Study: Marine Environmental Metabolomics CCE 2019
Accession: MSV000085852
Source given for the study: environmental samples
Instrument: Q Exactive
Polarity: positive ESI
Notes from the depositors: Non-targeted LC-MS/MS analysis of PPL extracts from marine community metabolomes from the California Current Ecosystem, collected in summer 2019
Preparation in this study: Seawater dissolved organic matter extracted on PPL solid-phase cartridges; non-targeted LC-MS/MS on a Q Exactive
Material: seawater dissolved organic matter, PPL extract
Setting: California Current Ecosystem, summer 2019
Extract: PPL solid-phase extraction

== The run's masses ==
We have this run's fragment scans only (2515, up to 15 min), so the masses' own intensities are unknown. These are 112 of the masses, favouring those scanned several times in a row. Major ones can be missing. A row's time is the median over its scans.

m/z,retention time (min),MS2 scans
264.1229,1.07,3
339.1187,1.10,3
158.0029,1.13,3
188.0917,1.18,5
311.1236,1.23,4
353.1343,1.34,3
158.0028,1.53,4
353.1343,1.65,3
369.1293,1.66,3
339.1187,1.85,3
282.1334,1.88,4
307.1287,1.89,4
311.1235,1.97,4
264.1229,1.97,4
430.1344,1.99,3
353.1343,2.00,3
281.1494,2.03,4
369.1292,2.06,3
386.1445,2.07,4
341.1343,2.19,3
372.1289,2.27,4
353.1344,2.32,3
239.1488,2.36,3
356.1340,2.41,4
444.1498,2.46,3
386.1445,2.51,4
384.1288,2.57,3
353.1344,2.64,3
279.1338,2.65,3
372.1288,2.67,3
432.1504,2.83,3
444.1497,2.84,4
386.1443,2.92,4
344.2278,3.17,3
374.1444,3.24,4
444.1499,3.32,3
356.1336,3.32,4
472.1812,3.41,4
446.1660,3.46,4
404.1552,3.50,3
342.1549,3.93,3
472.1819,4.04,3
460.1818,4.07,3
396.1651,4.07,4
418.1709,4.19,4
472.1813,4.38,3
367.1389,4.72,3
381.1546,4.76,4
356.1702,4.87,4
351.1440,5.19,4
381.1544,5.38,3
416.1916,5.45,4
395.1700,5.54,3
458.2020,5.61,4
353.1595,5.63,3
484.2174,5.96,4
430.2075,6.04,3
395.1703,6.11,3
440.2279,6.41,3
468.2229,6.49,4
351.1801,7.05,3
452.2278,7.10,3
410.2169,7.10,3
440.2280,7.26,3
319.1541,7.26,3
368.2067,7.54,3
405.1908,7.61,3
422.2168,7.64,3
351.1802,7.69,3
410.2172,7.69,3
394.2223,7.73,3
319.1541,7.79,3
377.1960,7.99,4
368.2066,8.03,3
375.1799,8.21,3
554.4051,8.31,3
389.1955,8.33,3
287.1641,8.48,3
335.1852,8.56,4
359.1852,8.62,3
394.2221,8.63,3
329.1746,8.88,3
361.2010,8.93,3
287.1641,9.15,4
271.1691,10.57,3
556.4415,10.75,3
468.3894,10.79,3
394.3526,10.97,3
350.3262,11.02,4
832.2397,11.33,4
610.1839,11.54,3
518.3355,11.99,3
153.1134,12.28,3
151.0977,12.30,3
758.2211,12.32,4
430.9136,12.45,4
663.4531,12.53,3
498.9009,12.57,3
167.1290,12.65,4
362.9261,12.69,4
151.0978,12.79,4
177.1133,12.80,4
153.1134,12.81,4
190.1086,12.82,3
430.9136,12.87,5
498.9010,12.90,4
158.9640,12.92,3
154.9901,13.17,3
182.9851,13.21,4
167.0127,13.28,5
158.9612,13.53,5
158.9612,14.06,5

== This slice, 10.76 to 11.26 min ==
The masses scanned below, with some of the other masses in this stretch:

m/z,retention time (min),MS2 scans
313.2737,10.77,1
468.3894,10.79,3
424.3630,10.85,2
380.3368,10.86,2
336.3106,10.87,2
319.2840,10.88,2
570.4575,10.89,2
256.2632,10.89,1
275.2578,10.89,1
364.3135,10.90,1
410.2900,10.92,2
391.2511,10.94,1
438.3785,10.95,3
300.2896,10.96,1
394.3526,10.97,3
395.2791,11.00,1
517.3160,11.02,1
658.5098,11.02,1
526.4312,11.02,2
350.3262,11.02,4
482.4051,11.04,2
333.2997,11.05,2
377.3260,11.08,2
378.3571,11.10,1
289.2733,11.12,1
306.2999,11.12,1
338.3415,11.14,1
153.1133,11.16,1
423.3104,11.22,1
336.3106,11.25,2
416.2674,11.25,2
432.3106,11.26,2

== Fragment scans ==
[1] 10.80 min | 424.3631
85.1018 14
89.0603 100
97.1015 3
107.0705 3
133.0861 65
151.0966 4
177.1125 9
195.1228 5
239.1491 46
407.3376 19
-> [M+NH4]+ of C22H46O6; probably Laureth-5, CCCCCCCCCCCCOCCOCCOCCOCCOCCO or a near isomer. Class: Organooxygen compounds.
Assigned peaks: 407.3376 C22H47O6+ loss of NH3; 239.1491 C10H23O6+; 195.1228 C8H19O5+; 151.0966 C6H15O4+; 85.1018 C6H13+

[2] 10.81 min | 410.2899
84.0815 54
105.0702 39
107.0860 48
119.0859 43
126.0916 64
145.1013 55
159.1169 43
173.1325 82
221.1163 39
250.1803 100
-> The ion is C23H40NO5+.
Assigned peaks: 250.1803 C15H24NO2+; 173.1325 C13H17+; 159.1169 C12H15+; 126.0916 C7H12NO+; 119.0859 C9H11+; 107.0860 C8H11+; 105.0702 C8H9+; 84.0815 C5H10N+

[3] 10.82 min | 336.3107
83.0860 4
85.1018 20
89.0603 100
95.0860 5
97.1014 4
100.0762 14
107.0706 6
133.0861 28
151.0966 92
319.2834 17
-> [M+NH4]+ of C18H38O4; probably Triethylene Glycol Monododecyl Ether, CCCCCCCCCCCCOCCOCCOCCO or a near isomer.
Assigned peaks: 151.0966 C6H15O4+; 107.0706 C4H11O3+; 95.0860 C7H11+; 85.1018 C6H13+

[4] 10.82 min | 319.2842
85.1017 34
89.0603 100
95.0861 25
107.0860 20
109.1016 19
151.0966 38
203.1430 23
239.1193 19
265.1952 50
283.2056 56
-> Comes out with scan 3, and together they fit one molecule, C18H38O4, as [M+NH4]+ there and [M+H]+ here. The ion is then C18H39O4+.
Assigned peaks: 151.0966 C6H15O4+; 109.1016 C8H13+; 107.0860 C8H11+; 95.0861 C7H11+; 85.1017 C6H13+

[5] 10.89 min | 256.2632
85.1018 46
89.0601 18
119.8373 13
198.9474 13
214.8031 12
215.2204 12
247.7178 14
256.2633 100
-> The ion is C16H34NO+.

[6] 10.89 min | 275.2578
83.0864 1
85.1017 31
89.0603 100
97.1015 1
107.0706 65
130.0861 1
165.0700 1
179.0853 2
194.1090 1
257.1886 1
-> [M+H]+ of C16H34O3; probably 2-(2-dodecoxyethoxy)ethanol, CCCCCCCCCCCCOCCOCCO or a near isomer. Class: Organooxygen compounds.
Assigned peaks: 107.0706 C4H11O3+; 85.1017 C6H13+

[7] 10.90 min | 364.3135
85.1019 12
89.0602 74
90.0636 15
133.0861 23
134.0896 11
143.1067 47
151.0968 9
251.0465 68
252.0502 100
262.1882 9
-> The ion is C20H43O5+. What was isolated is the M+1 isotope of that ion.

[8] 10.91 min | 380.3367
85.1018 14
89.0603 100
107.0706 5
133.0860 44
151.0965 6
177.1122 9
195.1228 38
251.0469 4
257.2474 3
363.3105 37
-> [M+NH4]+ of C20H42O5; probably 3,6,9,12-Tetraoxatetracosan-1-ol, CCCCCCCCCCCCOCCOCCOCCOCCO or a near isomer.
Assigned peaks: 363.3105 C20H43O5+ loss of NH3; 195.1228 C8H19O5+; 151.0965 C6H15O4+; 107.0706 C4H11O3+; 85.1018 C6H13+

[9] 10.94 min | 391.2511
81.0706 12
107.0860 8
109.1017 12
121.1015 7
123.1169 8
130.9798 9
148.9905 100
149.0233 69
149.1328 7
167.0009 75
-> Candidate ion formulas, none certain: C20H39O5S+, score 0.84. Top candidate: [M+H]+ of C20H38O5S. Under C20H39O5S+: assigned ions: 167.0009 C4H7O5S+, 149.1328 C11H17+, 148.9905 C4H5O4S+, 130.9798 C4H3O3S+, 123.1169 C9H15+, 121.1015 C9H13+, 109.1017 C8H13+, 107.0860 C8H11+, 81.0706 C6H9+.

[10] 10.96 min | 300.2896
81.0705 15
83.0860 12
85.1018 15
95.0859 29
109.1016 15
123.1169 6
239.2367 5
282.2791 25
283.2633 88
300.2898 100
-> [M+H]+ of C18H37NO2; probably Palmitoylethanolamide, CCCCCCCCCCCCCCCC(=O)NCCO or a near isomer.
Assigned peaks: 300.2898 C18H38NO2+ (precursor); 283.2633 C18H35O2+ loss of NH3; 282.2791 C18H36NO+ loss of H2O; 239.2367 C16H31O+ loss of C2H7NO; 123.1169 C9H15+; 109.1016 C8H13+; 95.0859 C7H11+; 85.1018 C6H13+; 83.0860 C6H11+; 81.0705 C6H9+

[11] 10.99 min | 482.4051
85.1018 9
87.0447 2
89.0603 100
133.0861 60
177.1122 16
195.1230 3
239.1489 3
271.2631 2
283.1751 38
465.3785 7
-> Ion C25H56NO7+, likely [M+NH4]+ of C25H52O7; structure open. Class: Organooxygen compounds.
Assigned peaks: 465.3785 C25H53O7+ loss of NH3; 283.1751 C12H27O7+; 85.1018 C6H13+
Chance of each structure for C25H52O7 [M+NH4]+: CCCCCCCCCCCCCOCCOCCOCCOCCOCCOCCO, p=27%; CCCCCCCCCCCC(C)OCCOCCOCCOCCOCCOCCO (in silico), p=8%; not listed, p=65%

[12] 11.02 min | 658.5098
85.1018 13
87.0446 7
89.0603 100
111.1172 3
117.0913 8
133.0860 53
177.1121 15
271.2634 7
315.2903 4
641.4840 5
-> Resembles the [M+NH4]+ spectrum of Polidocanol (CCCCCCCCCCCCOCCOCCOCCOCCOCCOCCOCCOCCOCCO, m/z 600.4681); the precursor differs by +C3H6O. (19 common, 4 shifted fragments) So [M+NH4]+ of C33H68O11. The formula is firmer than the structure.
Assigned peaks: 641.4840 C33H69O11+ loss of NH3; 315.2903 C19H39O3+; 271.2634 C17H35O2+; 177.1121 C8H17O4+; 133.0860 C6H13O3+; 117.0913 C6H13O2+; 111.1172 C8H15+; 89.0603 C4H9O2+; 87.0446 C4H7O2+; 85.1018 C6H13+

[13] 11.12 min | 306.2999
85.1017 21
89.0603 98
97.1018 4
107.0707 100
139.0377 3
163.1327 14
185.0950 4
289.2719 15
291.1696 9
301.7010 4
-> Ion C17H40NO3+, likely [M+NH4]+ of C17H36O3; structure open. Class: Organooxygen compounds.
Assigned peaks: 163.1327 C8H19O3+; 107.0707 C4H11O3+; 85.1017 C6H13+
Chance of each structure for C17H36O3 [M+NH4]+: 2-(2-tridecoxyethoxy)ethanol, CCCCCCCCCCCCCOCCOCCO, p=16%; 2-[2-(11-methyldodecoxy)ethoxy]ethanol, CC(C)CCCCCCCCCCOCCOCCO, p=8%; CCC(C)CCCCCCCCCOCCOCCO (in silico), p=3%; not listed, p=73%

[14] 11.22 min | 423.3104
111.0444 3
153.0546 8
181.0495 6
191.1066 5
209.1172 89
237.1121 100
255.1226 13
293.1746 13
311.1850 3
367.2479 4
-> Ion C25H43O5+, likely [M+H]+ of C25H42O5; structure open.
Assigned peaks: 367.2479 C21H35O5+ loss of C4H8; 255.1226 C13H19O5+; 237.1121 C13H17O4+; 209.1172 C12H17O3+; 191.1066 C12H15O2+; 181.0495 C9H9O4+; 153.0546 C8H9O3+

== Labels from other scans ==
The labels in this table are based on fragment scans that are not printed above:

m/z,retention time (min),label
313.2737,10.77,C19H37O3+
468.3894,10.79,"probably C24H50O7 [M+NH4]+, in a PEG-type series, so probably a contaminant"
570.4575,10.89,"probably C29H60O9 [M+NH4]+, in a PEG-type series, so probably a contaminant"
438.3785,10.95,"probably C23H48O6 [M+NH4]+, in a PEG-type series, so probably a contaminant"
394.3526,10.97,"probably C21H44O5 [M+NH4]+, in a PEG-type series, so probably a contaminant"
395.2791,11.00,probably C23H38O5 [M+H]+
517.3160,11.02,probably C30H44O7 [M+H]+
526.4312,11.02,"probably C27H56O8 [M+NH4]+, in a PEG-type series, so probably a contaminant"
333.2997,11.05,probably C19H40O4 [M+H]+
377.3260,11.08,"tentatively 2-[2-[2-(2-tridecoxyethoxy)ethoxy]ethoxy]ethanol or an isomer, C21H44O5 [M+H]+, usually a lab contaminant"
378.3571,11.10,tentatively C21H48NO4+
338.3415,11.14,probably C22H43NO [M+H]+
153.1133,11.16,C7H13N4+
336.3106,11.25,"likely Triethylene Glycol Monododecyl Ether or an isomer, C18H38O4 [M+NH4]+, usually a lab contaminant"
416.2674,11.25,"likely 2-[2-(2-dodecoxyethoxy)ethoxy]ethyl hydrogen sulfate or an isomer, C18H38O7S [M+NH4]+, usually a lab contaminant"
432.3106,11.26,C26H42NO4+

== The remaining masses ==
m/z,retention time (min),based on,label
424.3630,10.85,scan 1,"likely Laureth-5 or an isomer, C22H46O6 [M+NH4]+, usually a lab contaminant"
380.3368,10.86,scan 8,"likely 3,6,9,12-Tetraoxatetracosan-1-ol or an isomer, C20H42O5 [M+NH4]+, usually a lab contaminant"
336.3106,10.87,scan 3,"likely Triethylene Glycol Monododecyl Ether or an isomer, C18H38O4 [M+NH4]+, usually a lab contaminant"
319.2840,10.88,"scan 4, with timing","probably [M+H]+ of the molecule that gives 336.3106 (likely Triethylene Glycol Monododecyl Ether or an isomer), usually a lab contaminant"
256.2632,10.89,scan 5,probably C16H34NO+
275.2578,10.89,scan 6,"likely 2-(2-dodecoxyethoxy)ethanol or an isomer, C16H34O3 [M+H]+, usually a lab contaminant"
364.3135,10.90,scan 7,perhaps an isotope peak of C20H43O5+
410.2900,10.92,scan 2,C23H40NO5+
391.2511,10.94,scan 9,not assigned
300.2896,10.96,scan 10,"likely Palmitoylethanolamide or an isomer, C18H37NO2 [M+H]+"
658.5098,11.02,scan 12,probably C33H68O11 [M+NH4]+
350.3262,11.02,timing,probably [M+NH4]+ of the molecule that gives 333.2997 (C19H40O4)
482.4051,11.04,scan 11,"probably C25H52O7 [M+NH4]+, in a PEG-type series, so probably a contaminant"
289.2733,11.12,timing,"probably [M+H]+ of the molecule that gives 306.2999 (C17H36O3), in a PEG-type series, so probably a contaminant"
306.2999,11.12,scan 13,"probably C17H36O3 [M+NH4]+, in a PEG-type series, so probably a contaminant"
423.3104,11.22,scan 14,probably C25H42O5 [M+H]+

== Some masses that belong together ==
- At 10.87 min, 2 masses probably come from one molecule, likely Triethylene Glycol Monododecyl Ether or an isomer (C18H38O4), usually a lab contaminant: 336.3106 [M+NH4]+ and 319.2840 [M+H]+.
- At 11.05 min, 2 masses probably come from one molecule, C19H40O4: 333.2997 [M+H]+ and 350.3262 [M+NH4]+.
- At 11.12 min, 2 masses probably come from one molecule, C17H36O3, in a PEG-type series, so probably a contaminant: 306.2999 [M+NH4]+ and 289.2733 [M+H]+.